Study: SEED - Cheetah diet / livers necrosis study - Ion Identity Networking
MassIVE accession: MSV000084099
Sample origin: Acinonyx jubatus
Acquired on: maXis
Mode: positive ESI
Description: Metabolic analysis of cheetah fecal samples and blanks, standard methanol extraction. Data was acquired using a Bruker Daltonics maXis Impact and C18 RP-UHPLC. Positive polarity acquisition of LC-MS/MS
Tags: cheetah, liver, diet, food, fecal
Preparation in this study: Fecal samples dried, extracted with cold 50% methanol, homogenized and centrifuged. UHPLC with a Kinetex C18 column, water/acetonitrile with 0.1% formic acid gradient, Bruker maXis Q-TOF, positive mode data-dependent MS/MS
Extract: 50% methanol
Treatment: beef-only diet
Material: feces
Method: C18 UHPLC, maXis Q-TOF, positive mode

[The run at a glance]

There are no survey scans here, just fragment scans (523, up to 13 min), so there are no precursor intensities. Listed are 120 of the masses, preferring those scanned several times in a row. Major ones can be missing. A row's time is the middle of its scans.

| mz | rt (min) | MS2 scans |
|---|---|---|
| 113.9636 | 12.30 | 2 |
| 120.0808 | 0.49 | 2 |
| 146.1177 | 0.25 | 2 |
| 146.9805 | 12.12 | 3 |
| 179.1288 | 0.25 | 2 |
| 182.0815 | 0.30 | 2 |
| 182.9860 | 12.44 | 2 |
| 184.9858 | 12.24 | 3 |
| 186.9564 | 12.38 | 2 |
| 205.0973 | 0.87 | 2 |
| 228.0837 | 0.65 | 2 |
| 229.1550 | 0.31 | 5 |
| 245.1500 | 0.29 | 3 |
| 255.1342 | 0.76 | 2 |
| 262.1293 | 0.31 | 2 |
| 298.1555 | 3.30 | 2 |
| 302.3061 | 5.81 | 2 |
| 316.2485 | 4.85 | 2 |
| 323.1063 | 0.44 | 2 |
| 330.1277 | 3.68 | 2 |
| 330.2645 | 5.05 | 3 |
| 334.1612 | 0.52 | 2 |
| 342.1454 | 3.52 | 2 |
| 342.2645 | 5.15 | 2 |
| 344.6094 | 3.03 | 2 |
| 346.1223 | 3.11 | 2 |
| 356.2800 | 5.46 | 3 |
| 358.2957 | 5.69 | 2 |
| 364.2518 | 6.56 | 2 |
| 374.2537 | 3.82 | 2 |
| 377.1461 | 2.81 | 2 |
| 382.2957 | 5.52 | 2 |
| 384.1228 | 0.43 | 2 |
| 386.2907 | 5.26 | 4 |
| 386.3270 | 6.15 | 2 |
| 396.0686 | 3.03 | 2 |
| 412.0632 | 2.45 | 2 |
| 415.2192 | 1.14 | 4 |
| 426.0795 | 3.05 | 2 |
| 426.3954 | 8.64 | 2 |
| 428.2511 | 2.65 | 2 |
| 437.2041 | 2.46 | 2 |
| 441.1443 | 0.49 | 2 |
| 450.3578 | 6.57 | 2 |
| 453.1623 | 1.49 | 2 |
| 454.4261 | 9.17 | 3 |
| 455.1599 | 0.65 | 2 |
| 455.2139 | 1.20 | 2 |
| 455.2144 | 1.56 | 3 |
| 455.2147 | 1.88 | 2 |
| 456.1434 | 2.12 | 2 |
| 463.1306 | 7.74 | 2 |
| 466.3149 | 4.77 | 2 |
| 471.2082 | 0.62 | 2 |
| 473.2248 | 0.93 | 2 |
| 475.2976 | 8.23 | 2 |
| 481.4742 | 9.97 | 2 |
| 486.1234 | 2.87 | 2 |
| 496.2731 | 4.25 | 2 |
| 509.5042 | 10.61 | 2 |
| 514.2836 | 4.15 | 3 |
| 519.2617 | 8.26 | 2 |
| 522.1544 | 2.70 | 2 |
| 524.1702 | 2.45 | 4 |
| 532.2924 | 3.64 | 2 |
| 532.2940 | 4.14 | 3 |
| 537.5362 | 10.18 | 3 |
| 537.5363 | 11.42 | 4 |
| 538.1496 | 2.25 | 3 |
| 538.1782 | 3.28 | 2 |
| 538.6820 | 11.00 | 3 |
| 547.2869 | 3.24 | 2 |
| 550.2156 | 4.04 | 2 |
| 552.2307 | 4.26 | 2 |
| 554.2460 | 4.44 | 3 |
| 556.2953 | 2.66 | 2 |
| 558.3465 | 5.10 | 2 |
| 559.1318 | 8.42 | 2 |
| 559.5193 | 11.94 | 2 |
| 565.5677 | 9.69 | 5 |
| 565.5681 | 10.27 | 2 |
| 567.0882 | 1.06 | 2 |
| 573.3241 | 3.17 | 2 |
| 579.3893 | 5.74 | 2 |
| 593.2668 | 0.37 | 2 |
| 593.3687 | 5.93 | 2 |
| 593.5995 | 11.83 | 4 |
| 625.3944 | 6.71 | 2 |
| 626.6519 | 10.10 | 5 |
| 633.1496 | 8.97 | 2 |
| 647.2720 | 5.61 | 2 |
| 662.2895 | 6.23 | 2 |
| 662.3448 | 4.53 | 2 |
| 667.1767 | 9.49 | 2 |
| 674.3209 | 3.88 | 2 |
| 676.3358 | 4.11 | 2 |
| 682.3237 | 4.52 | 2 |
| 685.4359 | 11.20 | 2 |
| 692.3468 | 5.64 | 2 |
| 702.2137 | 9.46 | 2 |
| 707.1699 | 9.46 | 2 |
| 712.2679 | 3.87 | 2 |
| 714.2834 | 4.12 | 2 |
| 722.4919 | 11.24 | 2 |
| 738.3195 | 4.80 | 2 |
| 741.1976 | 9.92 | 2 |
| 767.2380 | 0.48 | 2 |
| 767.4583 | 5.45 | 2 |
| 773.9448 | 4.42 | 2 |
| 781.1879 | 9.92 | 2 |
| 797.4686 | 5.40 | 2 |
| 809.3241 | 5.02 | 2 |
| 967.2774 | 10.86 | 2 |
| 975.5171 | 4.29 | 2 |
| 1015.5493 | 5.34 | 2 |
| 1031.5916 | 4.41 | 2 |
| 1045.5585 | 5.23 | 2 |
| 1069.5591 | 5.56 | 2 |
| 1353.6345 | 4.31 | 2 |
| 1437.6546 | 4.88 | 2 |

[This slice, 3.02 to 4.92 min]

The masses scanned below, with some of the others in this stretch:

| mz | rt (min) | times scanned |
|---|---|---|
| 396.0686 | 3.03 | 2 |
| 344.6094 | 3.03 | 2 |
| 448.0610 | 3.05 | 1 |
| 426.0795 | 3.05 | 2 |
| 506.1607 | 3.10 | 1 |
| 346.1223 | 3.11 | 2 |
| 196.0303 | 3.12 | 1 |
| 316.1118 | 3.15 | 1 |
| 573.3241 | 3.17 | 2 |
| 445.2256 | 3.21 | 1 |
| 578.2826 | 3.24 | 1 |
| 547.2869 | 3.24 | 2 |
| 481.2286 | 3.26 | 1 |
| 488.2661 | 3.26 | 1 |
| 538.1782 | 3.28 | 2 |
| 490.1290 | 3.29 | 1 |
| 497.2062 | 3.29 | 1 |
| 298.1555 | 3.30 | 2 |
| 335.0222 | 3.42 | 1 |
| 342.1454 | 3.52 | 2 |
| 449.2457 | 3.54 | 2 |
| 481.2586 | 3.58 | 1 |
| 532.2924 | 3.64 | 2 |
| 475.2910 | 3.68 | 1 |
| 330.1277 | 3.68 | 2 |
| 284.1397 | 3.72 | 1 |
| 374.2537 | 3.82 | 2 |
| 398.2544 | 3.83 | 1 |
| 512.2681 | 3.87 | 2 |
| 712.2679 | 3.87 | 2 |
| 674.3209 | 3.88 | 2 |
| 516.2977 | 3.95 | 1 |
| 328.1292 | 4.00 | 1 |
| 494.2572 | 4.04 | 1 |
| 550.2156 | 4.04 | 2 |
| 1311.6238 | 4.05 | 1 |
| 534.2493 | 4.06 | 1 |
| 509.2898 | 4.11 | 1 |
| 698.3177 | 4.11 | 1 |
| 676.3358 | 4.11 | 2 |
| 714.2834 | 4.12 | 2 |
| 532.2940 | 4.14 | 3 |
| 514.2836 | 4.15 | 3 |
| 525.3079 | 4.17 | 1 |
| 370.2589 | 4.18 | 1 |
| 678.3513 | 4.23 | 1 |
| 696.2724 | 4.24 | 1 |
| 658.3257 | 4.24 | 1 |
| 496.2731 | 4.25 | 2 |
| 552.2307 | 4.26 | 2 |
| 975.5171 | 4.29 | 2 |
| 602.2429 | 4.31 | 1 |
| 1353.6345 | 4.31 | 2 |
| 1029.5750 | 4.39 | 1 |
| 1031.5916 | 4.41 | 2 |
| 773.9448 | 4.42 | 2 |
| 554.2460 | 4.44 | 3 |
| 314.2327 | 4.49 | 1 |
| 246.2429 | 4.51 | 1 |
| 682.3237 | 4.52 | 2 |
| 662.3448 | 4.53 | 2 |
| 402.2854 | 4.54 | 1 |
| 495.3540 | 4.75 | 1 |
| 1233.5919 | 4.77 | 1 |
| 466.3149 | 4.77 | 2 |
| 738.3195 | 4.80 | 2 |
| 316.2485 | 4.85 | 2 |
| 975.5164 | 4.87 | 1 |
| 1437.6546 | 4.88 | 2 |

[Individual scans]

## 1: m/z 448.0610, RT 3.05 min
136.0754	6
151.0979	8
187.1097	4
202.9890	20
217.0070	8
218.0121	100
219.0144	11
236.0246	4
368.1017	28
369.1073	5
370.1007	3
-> Ion C17H19N3NaO6S2+, likely [M+Na]+ of C17H19N3O6S2; structure open.
Peaks: 218.0121: C7H8NO5S+; 202.9890: C7H4N2NaO2S+; 136.0754: C8H10NO+

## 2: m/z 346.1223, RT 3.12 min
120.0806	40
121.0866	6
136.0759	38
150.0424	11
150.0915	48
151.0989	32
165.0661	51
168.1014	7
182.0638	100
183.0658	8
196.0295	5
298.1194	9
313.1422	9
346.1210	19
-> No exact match. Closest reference: Ufiprazole, COc1ccc2nc(SCc3ncc(C)c(OC)c3C)[nH]c2c1 ([M+H]+ 330.1271), shifted by +15.9949 (+O). That gives C17H19N3O3S ([M+H]+). The scaffold is a hypothesis.
Peaks: 346.1210: C17H20N3O3S+ (precursor); 298.1194: C16H16N3O3+ (CH4S lost); 182.0638: C9H12NOS+ (C8H8N2O2 lost); 165.0661: C8H9N2O2+ (C9H11NOS lost); 150.0915: C9H12NO+ (C8H8N2O2S lost); 150.0424: C7H6N2O2+•; 136.0759: C8H10NO+; 120.0806: C8H10N+

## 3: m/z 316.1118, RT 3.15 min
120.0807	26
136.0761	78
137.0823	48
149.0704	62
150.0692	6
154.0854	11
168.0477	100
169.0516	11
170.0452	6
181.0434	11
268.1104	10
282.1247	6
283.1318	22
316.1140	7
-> Level 2: Omeprazole 4-desmethylthioether | C16H17N3O2S | [M+H]+ | COc1ccc2[nH]c(SCc3ncc(C)c(O)c3C)nc2c1.
Peaks: 316.1140: C16H18N3O2S+ (precursor); 283.1318: C16H17N3O2+•; 282.1247: C16H16N3O2+ (H2S lost); 181.0434: C8H9N2OS+ (C8H9NO lost); 168.0477: C8H10NOS+ (C8H8N2O lost); 149.0704: C8H9N2O+ (C8H9NOS lost); 136.0761: C8H10NO+ (C8H8N2OS lost)

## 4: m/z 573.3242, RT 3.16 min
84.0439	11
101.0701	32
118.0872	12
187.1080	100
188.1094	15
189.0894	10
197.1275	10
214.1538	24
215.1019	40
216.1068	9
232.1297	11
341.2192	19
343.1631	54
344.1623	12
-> Ion C25H45N6O9+, likely [M+H]+ of C25H44N6O9; structure open. Likely class: Carboxylic acids and derivatives.
Chance of each structure for C25H44N6O9 [M+H]+: 7% CC(C)CC(NC(=O)C(CCC(N)=O)NC(=O)C(NC(=O)C(N)CC(=O)O)C(C)C)C(=O)NC(C(=O)O)C(C)C (in silico); 4% CCC(C)C(NC(=O)C(CCC(N)=O)NC(=O)C(NC(=O)C(N)CC(=O)O)C(C)C)C(=O)NC(C(=O)O)C(C)C (in silico); 89% something else
Peaks: 343.1631: C16H25NO7+•; 341.2192: C16H29N4O4+; 232.1297: C9H18N3O4+; 215.1019: C9H15N2O4+; 187.1080: C8H15N2O3+; 118.0872: C5H12NO2+; 101.0701: C4H9N2O+; 84.0439: C4H6NO+

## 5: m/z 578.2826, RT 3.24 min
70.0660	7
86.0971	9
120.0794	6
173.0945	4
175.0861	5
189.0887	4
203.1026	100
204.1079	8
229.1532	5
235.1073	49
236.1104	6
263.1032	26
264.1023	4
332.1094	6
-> Ion C27H40N5O9+, likely [M+H]+ of C27H39N5O9; structure open.
Chance of each structure for C27H39N5O9 [M+H]+: 11% CC(C)CC(NC(=O)C(Cc1ccccc1)NC(=O)C(N)CC(=O)O)C(=O)N1CCCC1C(=O)NC(CO)C(=O)O (in silico); 7% CCC(C)C(NC(=O)C(Cc1ccccc1)NC(=O)C(N)CC(=O)O)C(=O)N1CCCC1C(=O)NC(CO)C(=O)O (in silico); 82% something else
Peaks: 332.1094: C12H18N3O8+; 264.1023: C17H14NO2+; 263.1032: C13H15N2O4+; 235.1073: C12H15N2O3+; 203.1026: C8H15N2O4+; 175.0861: C10H11N2O+; 86.0971: C5H12N+; 70.0660: C4H8N+

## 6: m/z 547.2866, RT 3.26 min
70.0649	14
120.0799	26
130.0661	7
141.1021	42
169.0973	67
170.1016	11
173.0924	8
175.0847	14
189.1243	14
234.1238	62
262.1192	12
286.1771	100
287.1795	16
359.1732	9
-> Ion C26H39N6O7+, likely [M+H]+ of C26H38N6O7; structure open. Likely class: Polypeptides.
Chance of each structure for C26H38N6O7 [M+H]+: 23% CC(NC(=O)C1CCCN1C(=O)C(Cc1ccccc1)NC(=O)C(N)CC(N)=O)C(=O)NC(C(=O)O)C(C)C (in silico); 77% something else
Peaks: 286.1771: C13H24N3O4+; 262.1192: C13H16N3O3+; 234.1238: C12H16N3O2+; 189.1243: C8H17N2O3+; 173.0924: C7H13N2O3+; 169.0973: C8H13N2O2+; 141.1021: C7H13N2O+; 120.0799: C8H10N+; 70.0649: C4H8N+

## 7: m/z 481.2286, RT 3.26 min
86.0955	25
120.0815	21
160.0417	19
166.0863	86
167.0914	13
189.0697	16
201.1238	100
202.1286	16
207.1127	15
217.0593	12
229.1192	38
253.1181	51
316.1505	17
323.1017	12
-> The ion is C22H33N4O8+. Possibly formed in the source.
Peaks: 316.1505: C13H22N3O6+ (C9H11NO2 lost); 253.1181: C12H17N2O4+; 229.1192: C10H17N2O4+; 207.1127: C11H15N2O2+; 201.1238: C9H17N2O3+; 189.0697: C15H9+; 166.0863: C9H12NO2+; 120.0815: C8H10N+; 86.0955: C5H12N+

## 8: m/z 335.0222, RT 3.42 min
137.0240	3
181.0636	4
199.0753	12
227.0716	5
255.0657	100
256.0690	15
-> Ion C15H11O7S+, likely [M+H]+ of C15H10O7S; structure open. Likely class: Isoflavonoids.
Chance of each structure for C15H10O7S [M+H]+: 19% [3-(4-hydroxyphenyl)-4-oxochromen-7-yl] hydrogen sulfate, O=c1c(-c2ccc(O)cc2)coc2cc(OS(=O)(=O)O)ccc12; 12% Daidzein 4'-sulfate, O=c1c(-c2ccc(OS(=O)(=O)O)cc2)coc2cc(O)ccc12; 69% something else
Peaks: 255.0657: C15H11O4+ (SO3 lost); 199.0753: C13H11O2+ (C2O5S lost)

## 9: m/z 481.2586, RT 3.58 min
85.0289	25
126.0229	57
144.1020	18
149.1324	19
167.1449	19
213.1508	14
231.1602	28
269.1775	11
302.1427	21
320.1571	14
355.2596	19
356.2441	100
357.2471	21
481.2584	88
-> Ion C21H41N2O8S+, likely [M+H]+ of C21H40N2O8S; structure open.
Chance of each structure for C21H40N2O8S [M+H]+: 22% C[N+](C)(C)CC(CC(=O)[O-])OC(=O)CCCCCCCCCCC(=O)NCCS(=O)(=O)O (in silico); 78% something else
Peaks: 481.2584: C21H41N2O8S+ (precursor); 356.2441: C19H34NO5+ (C2H7NO3S lost); 355.2596: C19H35N2O4+ (C2H6O4S lost); 302.1427: C14H24NO4S+ (C7H17NO4 lost); 269.1775: C18H23NO+•; 213.1508: C15H19N+•; 149.1324: C11H17+; 144.1020: C7H14NO2+; 126.0229: C2H8NO3S+; 85.0289: C4H5O2+

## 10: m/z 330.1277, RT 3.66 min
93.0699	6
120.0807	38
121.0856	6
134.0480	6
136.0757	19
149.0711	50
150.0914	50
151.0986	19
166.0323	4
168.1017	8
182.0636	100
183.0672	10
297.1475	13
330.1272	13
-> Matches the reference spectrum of Ufiprazole. Formula C17H19N3O2S, ion [M+H]+, structure COc1ccc2nc(SCc3ncc(C)c(OC)c3C)[nH]c2c1. Stereochemistry is not determined.
Peaks: 330.1272: C17H20N3O2S+ (precursor); 297.1475: C17H19N3O2+•; 182.0636: C9H12NOS+ (C8H8N2O lost); 168.1017: C9H14NO2+ (C8H6N2S lost); 166.0323: C8H8NOS+ (C9H12N2O lost); 151.0986: C9H13NO+•; 150.0914: C9H12NO+ (C8H8N2OS lost); 149.0711: C8H9N2O+ (C9H11NOS lost); 136.0757: C8H10NO+ (C9H10N2OS lost); 120.0807: C8H10N+; 93.0699: C7H9+

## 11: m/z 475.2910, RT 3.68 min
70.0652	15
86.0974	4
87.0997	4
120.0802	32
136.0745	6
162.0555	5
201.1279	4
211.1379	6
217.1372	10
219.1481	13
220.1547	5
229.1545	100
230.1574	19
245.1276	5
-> The ion is C25H39N4O5+.
Peaks: 245.1276: C14H17N2O2+; 229.1545: C11H21N2O3+; 220.1547: C10H22NO4+; 162.0555: C9H8NO2+; 120.0802: C8H10N+; 70.0652: C4H8N+

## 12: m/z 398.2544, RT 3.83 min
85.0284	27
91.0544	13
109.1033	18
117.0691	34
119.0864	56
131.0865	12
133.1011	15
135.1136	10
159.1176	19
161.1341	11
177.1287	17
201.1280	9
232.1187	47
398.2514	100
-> acylcarnitine; CAR 14:3;O2; C21H35NO6; [M+H]+. The places of the oxygens and of any double bond are not determined.
Peaks: 398.2514: C21H36NO6+ (precursor); 232.1187: C10H18NO5+ (C11H18O lost); 201.1280: C14H17O+; 159.1176: C12H15+; 133.1011: C10H13+; 131.0865: C10H11+; 119.0864: C9H11+; 117.0691: C9H9+; 91.0544: C7H7+; 85.0284: C4H5O2+

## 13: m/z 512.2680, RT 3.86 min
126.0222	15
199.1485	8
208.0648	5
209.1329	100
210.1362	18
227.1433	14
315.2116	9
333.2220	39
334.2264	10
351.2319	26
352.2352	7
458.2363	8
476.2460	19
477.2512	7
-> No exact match. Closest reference: Taurocholic acid, CC(CCC(=O)NCCS(=O)(=O)O)C1CCC2C3C(O)CC4CC(O)CCC4(C)C3CC(O)C12C ([M+H-H2O]+ 498.2884), shifted by +13.9793 (+O -H2). That gives C26H42NO7S+. Treat the relationship as a lead only.
Peaks: 476.2460: C26H38NO5S+ (2 H2O lost); 351.2319: C24H31O2+; 333.2220: C24H29O+; 227.1433: C16H19O+; 209.1329: C16H17+; 208.0648: C7H14NO4S+; 199.1485: C15H19+; 126.0222: C2H8NO3S+

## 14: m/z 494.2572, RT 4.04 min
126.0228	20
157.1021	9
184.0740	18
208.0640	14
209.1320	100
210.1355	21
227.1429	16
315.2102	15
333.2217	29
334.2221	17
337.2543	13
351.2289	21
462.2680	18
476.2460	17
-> The ion is C26H40NO6S+. Likely class: Steroids and steroid derivatives.
Peaks: 476.2460: C26H38NO5S+ (H2O lost); 334.2221: C16H32NO6+ (C10H8S lost); 333.2217: C24H29O+; 315.2102: C24H27+; 227.1429: C16H19O+; 209.1320: C16H17+; 208.0640: C7H14NO4S+; 157.1021: C12H13+; 126.0228: C2H8NO3S+

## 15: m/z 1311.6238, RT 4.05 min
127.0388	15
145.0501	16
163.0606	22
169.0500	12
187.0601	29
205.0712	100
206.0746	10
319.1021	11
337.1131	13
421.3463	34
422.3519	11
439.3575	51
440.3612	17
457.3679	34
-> The ion is C61H99O30+.
Peaks: 457.3679: C30H49O3+; 439.3575: C30H47O2+; 421.3463: C30H45O+; 337.1131: C13H21O10+; 319.1021: C13H19O9+; 205.0712: C8H13O6+; 187.0601: C8H11O5+; 169.0500: C8H9O4+; 163.0606: C6H11O5+; 145.0501: C6H9O4+; 127.0388: C6H7O3+

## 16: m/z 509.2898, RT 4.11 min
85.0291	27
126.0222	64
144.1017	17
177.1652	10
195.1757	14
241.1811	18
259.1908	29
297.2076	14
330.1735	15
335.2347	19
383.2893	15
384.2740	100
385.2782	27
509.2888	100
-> Ion C23H45N2O8S+, likely [M+H]+ of C23H44N2O8S; structure open. Likely class: Fatty Acyls.
Chance of each structure for C23H44N2O8S [M+H]+: 21% C[N+](C)(C)CC(CC(=O)[O-])OC(=O)CCCCCCCCCCCCC(=O)NCCS(=O)(=O)O (in silico); 79% something else
Peaks: 509.2888: C23H45N2O8S+ (precursor); 384.2740: C21H38NO5+ (C2H7NO3S lost); 383.2893: C21H39N2O4+ (C2H6O4S lost); 330.1735: C16H28NO4S+ (C7H17NO4 lost); 259.1908: C14H27O4+; 144.1017: C7H14NO2+; 126.0222: C2H8NO3S+; 85.0291: C4H5O2+

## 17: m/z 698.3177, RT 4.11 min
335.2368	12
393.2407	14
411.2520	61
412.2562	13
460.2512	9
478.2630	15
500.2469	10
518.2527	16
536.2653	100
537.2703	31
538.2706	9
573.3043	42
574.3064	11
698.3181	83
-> Ion C32H53NNaO12S+, likely [M+Na]+ of C32H53NO12S; structure open.
Peaks: 698.3181: C32H53NNaO12S+ (precursor); 573.3043: C30H46NaO9+ (C2H7NO3S lost); 536.2653: C26H43NNaO7S+ (C6H10O5 lost); 500.2469: C22H39NNaO10+ (C10H14O2S lost); 411.2520: C24H36NaO4+; 393.2407: C24H34NaO3+

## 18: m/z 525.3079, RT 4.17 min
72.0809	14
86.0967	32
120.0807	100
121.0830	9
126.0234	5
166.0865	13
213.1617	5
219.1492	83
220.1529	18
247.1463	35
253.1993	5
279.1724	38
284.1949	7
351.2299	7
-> Ion C29H41N4O5+, likely [M+H]+ of C29H40N4O5; structure open. Likely class: Polypeptides.
Chance of each structure for C29H40N4O5 [M+H]+: 18% CC(C)CC(NC(=O)C(NC(=O)C(N)Cc1ccccc1)C(C)C)C(=O)NC(Cc1ccccc1)C(=O)O (in silico); 5% CCC(C)C(NC(=O)C(NC(=O)C(N)Cc1ccccc1)C(C)C)C(=O)NC(Cc1ccccc1)C(=O)O (in silico); 77% something else
Peaks: 279.1724: C18H21N3+•; 219.1492: C13H19N2O+; 166.0865: C9H12NO2+; 120.0807: C8H10N+; 86.0967: C5H12N+; 72.0809: C4H10N+

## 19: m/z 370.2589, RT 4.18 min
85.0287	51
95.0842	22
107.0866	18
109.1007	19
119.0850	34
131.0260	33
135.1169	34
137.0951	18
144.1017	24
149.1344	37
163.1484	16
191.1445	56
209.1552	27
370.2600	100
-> CAR 13:2;O, C20H35NO5, [M+H]+; acylcarnitine by its class-specific fragments.
Peaks: 370.2600: C20H36NO5+ (precursor); 163.1484: C12H19+; 144.1017: C7H14NO2+; 137.0951: C9H13O+; 135.1169: C10H15+; 119.0850: C9H11+; 109.1007: C8H13+; 85.0287: C4H5O2+

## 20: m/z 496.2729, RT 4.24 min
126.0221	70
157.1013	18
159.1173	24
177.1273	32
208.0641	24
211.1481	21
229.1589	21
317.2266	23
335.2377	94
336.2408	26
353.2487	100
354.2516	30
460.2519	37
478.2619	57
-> Ion C26H42NO6S+, likely [M+H]+ of C26H41NO6S; structure open. Likely class: Steroids and steroid derivatives.
Chance of each structure for C26H41NO6S [M+H]+: 12% CC(CCC(=O)NCCS(=O)(=O)O)C1CCC2C3CCC4CC(=O)CCC4(C)C3=CC(O)C12C (in silico); 4% CC(CCC(=O)NCCS(=O)(=O)O)C1CCC2C3CC(O)C4=CC(=O)CCC4(C)C3CCC12C (in silico); 84% something else
Peaks: 478.2619: C26H40NO5S+ (H2O lost); 460.2519: C26H38NO4S+ (2 H2O lost); 353.2487: C24H33O2+; 335.2377: C24H31O+; 317.2266: C24H29+; 229.1589: C16H21O+; 211.1481: C16H19+; 208.0641: C7H14NO4S+; 177.1273: C12H17O+; 159.1173: C12H15+; 157.1013: C12H13+; 126.0221: C2H8NO3S+

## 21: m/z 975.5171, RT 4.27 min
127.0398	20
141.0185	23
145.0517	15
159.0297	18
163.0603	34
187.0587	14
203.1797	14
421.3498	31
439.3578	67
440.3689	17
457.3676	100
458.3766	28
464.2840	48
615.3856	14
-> Ion C48H79O20+, likely [M+H]+ of C48H78O20; structure open.
Peaks: 458.3766: C30H50O3+•; 457.3676: C30H49O3+; 439.3578: C30H47O2+; 203.1797: C15H23+; 163.0603: C6H11O5+; 159.0297: C6H7O5+; 141.0185: C6H5O4+; 127.0398: C6H7O3+

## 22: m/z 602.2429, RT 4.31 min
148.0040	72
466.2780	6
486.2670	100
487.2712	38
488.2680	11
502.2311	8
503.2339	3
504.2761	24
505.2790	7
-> [M+Na]+ of C26H45NO9S2: taurodeoxycholic acid 3-sulfate, CC(CCC(=O)NCCS(=O)(=O)O)C1CCC2C3CCC4CC(OS(=O)(=O)O)CCC4(C)C3CC(O)C12C, or an isomer much like it.
Chance of each structure for C26H45NO9S2 [M+Na]+: 35% taurodeoxycholic acid 3-sulfate, CC(CCC(=O)NCCS(=O)(=O)O)C1CCC2C3CCC4CC(OS(=O)(=O)O)CCC4(C)C3CC(O)C12C; 8% Taurochenodeoxycholic acid 3-sulfate, CC(CCC(=O)NCCS(=O)(=O)O)C1CCC2C3C(O)CC4CC(OS(=O)(=O)O)CCC4(C)C3CCC12C; 5% Taurochenodeoxycholic acid 7-sulfate, CC(CCC(=O)NCCS(=O)(=O)O)C1CCC2C3C(OS(=O)(=O)O)CC4CC(O)CCC4(C)C3CCC12C; 52% something else
Peaks: 504.2761: C26H43NNaO5S+ (H2O4S lost); 488.2680: C24H42NO7S+ (C2H3NaO2S lost); 148.0040: C2H7NNaO3S+

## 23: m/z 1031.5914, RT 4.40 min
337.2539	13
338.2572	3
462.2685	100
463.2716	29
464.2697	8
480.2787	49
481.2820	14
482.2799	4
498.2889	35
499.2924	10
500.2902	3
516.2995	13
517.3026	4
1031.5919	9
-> The ion is C52H91N2O14S2+. Likely class: Steroids and steroid derivatives.
Peaks: 1031.5919: C52H91N2O14S2+ (precursor); 516.2995: C26H46NO7S+; 498.2889: C26H44NO6S+; 482.2799: C22H44NO8S+

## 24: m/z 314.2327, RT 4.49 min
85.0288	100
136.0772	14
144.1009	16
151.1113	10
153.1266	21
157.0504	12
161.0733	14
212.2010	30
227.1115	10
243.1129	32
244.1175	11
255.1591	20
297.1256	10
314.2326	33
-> Fragments are those of a acylcarnitine. Mass fits CAR 10:1, C17H31NO4, as [M+H]+. The chain is known only by its carbons and double bonds.
Peaks: 314.2326: C17H32NO4+ (precursor); 255.1591: C14H23O4+ (C3H9N lost); 212.2010: C13H26NO+ (C4H6O3 lost); 157.0504: C7H9O4+ (C10H23N lost); 153.1266: C10H17O+ (C7H15NO3 lost); 151.1113: C10H15O+ (C7H17NO3 lost); 85.0288: C4H5O2+

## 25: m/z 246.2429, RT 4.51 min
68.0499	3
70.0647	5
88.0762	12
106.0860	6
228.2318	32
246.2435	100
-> The ion is C14H32NO2+.
Peaks: 246.2435: C14H32NO2+ (precursor); 228.2318: C14H30NO+ (H2O lost)

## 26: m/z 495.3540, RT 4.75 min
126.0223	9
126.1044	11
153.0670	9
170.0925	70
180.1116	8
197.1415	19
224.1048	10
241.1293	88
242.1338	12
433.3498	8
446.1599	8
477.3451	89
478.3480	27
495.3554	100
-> Ion C26H47N4O5+, likely [M+H]+ of C26H46N4O5; structure open.
Chance of each structure for C26H46N4O5 [M+H]+: 6% CCCCCCCCCCCCCC(O)CC(=O)NCCC(=O)NC(Cc1cncn1C)C(=O)O (in silico); 4% Cn1cncc1CC(NC(=O)CCNC(=O)CCCCCCCCCCCCCCCO)C(=O)O (in silico); 90% something else
Peaks: 495.3554: C26H47N4O5+ (precursor); 477.3451: C26H45N4O4+ (H2O lost); 241.1293: C10H17N4O3+; 170.0925: C7H12N3O2+

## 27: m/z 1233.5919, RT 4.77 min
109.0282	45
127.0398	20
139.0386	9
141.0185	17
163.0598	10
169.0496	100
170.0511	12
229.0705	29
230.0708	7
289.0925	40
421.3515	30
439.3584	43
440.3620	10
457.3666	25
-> The ion is C59H93O27+.
Peaks: 457.3666: C30H49O3+; 439.3584: C30H47O2+; 421.3515: C23H49O6+; 289.0925: C12H17O8+; 229.0705: C10H13O6+; 169.0496: C8H9O4+; 163.0598: C6H11O5+; 141.0185: C6H5O4+; 139.0386: C7H7O3+; 127.0398: C6H7O3+; 109.0282: C6H5O2+

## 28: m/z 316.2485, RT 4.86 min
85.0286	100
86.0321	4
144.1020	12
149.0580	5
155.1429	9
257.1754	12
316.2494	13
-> [M+H]+ of CAR 10:0, C17H33NO4 (rule-based lipid annotation).
Peaks: 316.2494: C17H34NO4+ (precursor); 257.1754: C14H25O4+ (C3H9N lost); 155.1429: C10H19O+ (C7H15NO3 lost); 144.1020: C7H14NO2+ (C10H20O2 lost); 85.0286: C4H5O2+

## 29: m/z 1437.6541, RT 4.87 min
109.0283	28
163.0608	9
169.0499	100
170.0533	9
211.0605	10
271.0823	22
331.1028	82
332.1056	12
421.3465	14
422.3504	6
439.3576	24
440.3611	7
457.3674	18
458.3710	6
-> Tentative: soyasaponin Ab (C67H104O33, [M+H]+), CC(=O)OCC1OC(OC2C(O)COC(OC3C(O)C(C)(C)CC4C5=CCC6C7(C)CCC(OC8OC(C(=O)O)C(O)C(O)C8OC8OC(CO)C(O)C(O)C8OC8OC(CO)C(O)C(O)C8O)C(C)(CO)C7CCC6(C)C5(C)CCC43C)C2O)C(OC(C)=O)C(OC(C)=O)C1OC(C)=O, or a close isomer.

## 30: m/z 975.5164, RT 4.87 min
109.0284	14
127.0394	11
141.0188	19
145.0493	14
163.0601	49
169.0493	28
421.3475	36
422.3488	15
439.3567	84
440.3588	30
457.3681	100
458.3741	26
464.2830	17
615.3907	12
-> Ion C48H79O20+, likely [M+H]+ of C48H78O20; structure open.
Peaks: 615.3907: C36H55O8+; 457.3681: C30H49O3+; 439.3567: C30H47O2+; 421.3475: C30H45O+; 169.0493: C8H9O4+; 163.0601: C6H11O5+; 145.0493: C6H9O4+; 141.0188: C6H5O4+; 127.0394: C6H7O3+; 109.0284: C6H5O2+

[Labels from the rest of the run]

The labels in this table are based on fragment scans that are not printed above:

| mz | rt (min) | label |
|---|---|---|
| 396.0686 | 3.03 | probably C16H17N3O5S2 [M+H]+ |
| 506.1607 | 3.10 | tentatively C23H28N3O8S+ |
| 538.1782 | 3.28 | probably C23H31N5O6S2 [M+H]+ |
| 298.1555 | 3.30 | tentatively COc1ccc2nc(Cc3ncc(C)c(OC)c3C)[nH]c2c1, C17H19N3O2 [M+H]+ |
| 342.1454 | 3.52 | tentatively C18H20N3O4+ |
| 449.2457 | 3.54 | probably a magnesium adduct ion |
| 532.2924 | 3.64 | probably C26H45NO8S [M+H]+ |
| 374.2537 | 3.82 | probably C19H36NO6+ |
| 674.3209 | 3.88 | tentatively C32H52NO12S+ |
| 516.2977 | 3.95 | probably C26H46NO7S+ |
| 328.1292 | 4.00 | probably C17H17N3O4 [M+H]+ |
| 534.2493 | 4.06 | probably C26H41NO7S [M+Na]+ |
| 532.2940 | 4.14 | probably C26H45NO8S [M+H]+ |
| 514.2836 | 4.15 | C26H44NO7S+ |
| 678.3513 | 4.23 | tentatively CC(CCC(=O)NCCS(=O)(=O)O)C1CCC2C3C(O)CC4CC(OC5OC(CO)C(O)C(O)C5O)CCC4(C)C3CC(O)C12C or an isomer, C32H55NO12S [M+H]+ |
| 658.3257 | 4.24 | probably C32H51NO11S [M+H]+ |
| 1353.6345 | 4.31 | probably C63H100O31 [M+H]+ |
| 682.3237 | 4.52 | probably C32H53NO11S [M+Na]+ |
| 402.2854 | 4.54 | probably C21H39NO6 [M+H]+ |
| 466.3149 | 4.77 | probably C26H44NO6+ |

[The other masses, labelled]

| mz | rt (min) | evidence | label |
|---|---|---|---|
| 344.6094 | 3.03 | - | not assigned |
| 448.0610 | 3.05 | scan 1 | probably C17H19N3O6S2 [M+Na]+ |
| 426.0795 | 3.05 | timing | probably [M+H]+ of the molecule that gives 448.0610 (C17H19N3O6S2) |
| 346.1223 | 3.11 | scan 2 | probably C17H19N3O3S [M+H]+ |
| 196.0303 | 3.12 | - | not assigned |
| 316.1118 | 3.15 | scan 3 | putatively Omeprazole 4-desmethylthioether, C16H17N3O2S [M+H]+ |
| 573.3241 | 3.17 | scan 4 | probably C25H44N6O9 [M+H]+ |
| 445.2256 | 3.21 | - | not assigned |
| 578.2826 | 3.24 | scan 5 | probably C27H39N5O9 [M+H]+ |
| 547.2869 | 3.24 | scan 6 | probably C26H38N6O7 [M+H]+ |
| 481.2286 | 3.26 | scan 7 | C22H33N4O8+ |
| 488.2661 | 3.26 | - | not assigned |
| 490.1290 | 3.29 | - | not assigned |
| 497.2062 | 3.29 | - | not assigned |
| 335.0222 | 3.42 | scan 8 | probably C15H10O7S [M+H]+ |
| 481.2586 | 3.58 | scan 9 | probably C21H40N2O8S [M+H]+ |
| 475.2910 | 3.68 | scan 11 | C25H39N4O5+ |
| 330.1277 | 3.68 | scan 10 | putatively Ufiprazole, C17H19N3O2S [M+H]+ |
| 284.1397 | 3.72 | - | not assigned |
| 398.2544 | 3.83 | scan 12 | CAR 14:3;O2, C21H35NO6 [M+H]+ |
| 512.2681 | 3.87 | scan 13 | C26H42NO7S+ |
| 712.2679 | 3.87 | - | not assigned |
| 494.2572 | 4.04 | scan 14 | C26H40NO6S+ |
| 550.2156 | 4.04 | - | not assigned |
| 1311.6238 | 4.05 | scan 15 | C61H99O30+ |
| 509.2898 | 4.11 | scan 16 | probably C23H44N2O8S [M+H]+ |
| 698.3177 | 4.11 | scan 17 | probably C32H53NO12S [M+Na]+ |
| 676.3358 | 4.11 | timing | probably [M+H]+ of the molecule that gives 698.3177 (C32H53NO12S) |
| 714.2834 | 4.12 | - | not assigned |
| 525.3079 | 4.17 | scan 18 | probably C29H40N4O5 [M+H]+ |
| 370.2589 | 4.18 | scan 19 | CAR 13:2;O, C20H35NO5 [M+H]+ |
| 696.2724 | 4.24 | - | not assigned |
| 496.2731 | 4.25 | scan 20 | probably C26H41NO6S [M+H]+ |
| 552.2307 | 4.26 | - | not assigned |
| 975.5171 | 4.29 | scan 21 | probably C48H78O20 [M+H]+ |
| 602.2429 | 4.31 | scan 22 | taurodeoxycholic acid 3-sulfate or an isomer, C26H45NO9S2 [M+Na]+ |
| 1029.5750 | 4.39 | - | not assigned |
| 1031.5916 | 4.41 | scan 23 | C52H91N2O14S2+ |
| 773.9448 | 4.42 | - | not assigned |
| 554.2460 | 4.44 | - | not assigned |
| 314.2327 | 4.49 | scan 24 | CAR 10:1, C17H31NO4 [M+H]+ |
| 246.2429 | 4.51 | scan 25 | C14H32NO2+ |
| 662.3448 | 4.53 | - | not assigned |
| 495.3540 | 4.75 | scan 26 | probably C26H46N4O5 [M+H]+ |
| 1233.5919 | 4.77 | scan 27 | C59H93O27+ |
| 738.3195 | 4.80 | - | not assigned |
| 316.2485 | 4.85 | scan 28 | CAR 10:0, C17H33NO4 [M+H]+ |
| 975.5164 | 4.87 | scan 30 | probably C48H78O20 [M+H]+ |
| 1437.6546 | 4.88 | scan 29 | tentatively soyasaponin Ab or an isomer, C67H104O33 [M+H]+ |

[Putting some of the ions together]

- At 3.05 min, 2 masses probably come from one molecule, C17H19N3O6S2: 448.0610 [M+Na]+ and 426.0795 [M+H]+.
- At 4.11 min, 2 masses probably come from one molecule, C32H53NO12S: 698.3177 [M+Na]+ and 676.3358 [M+H]+.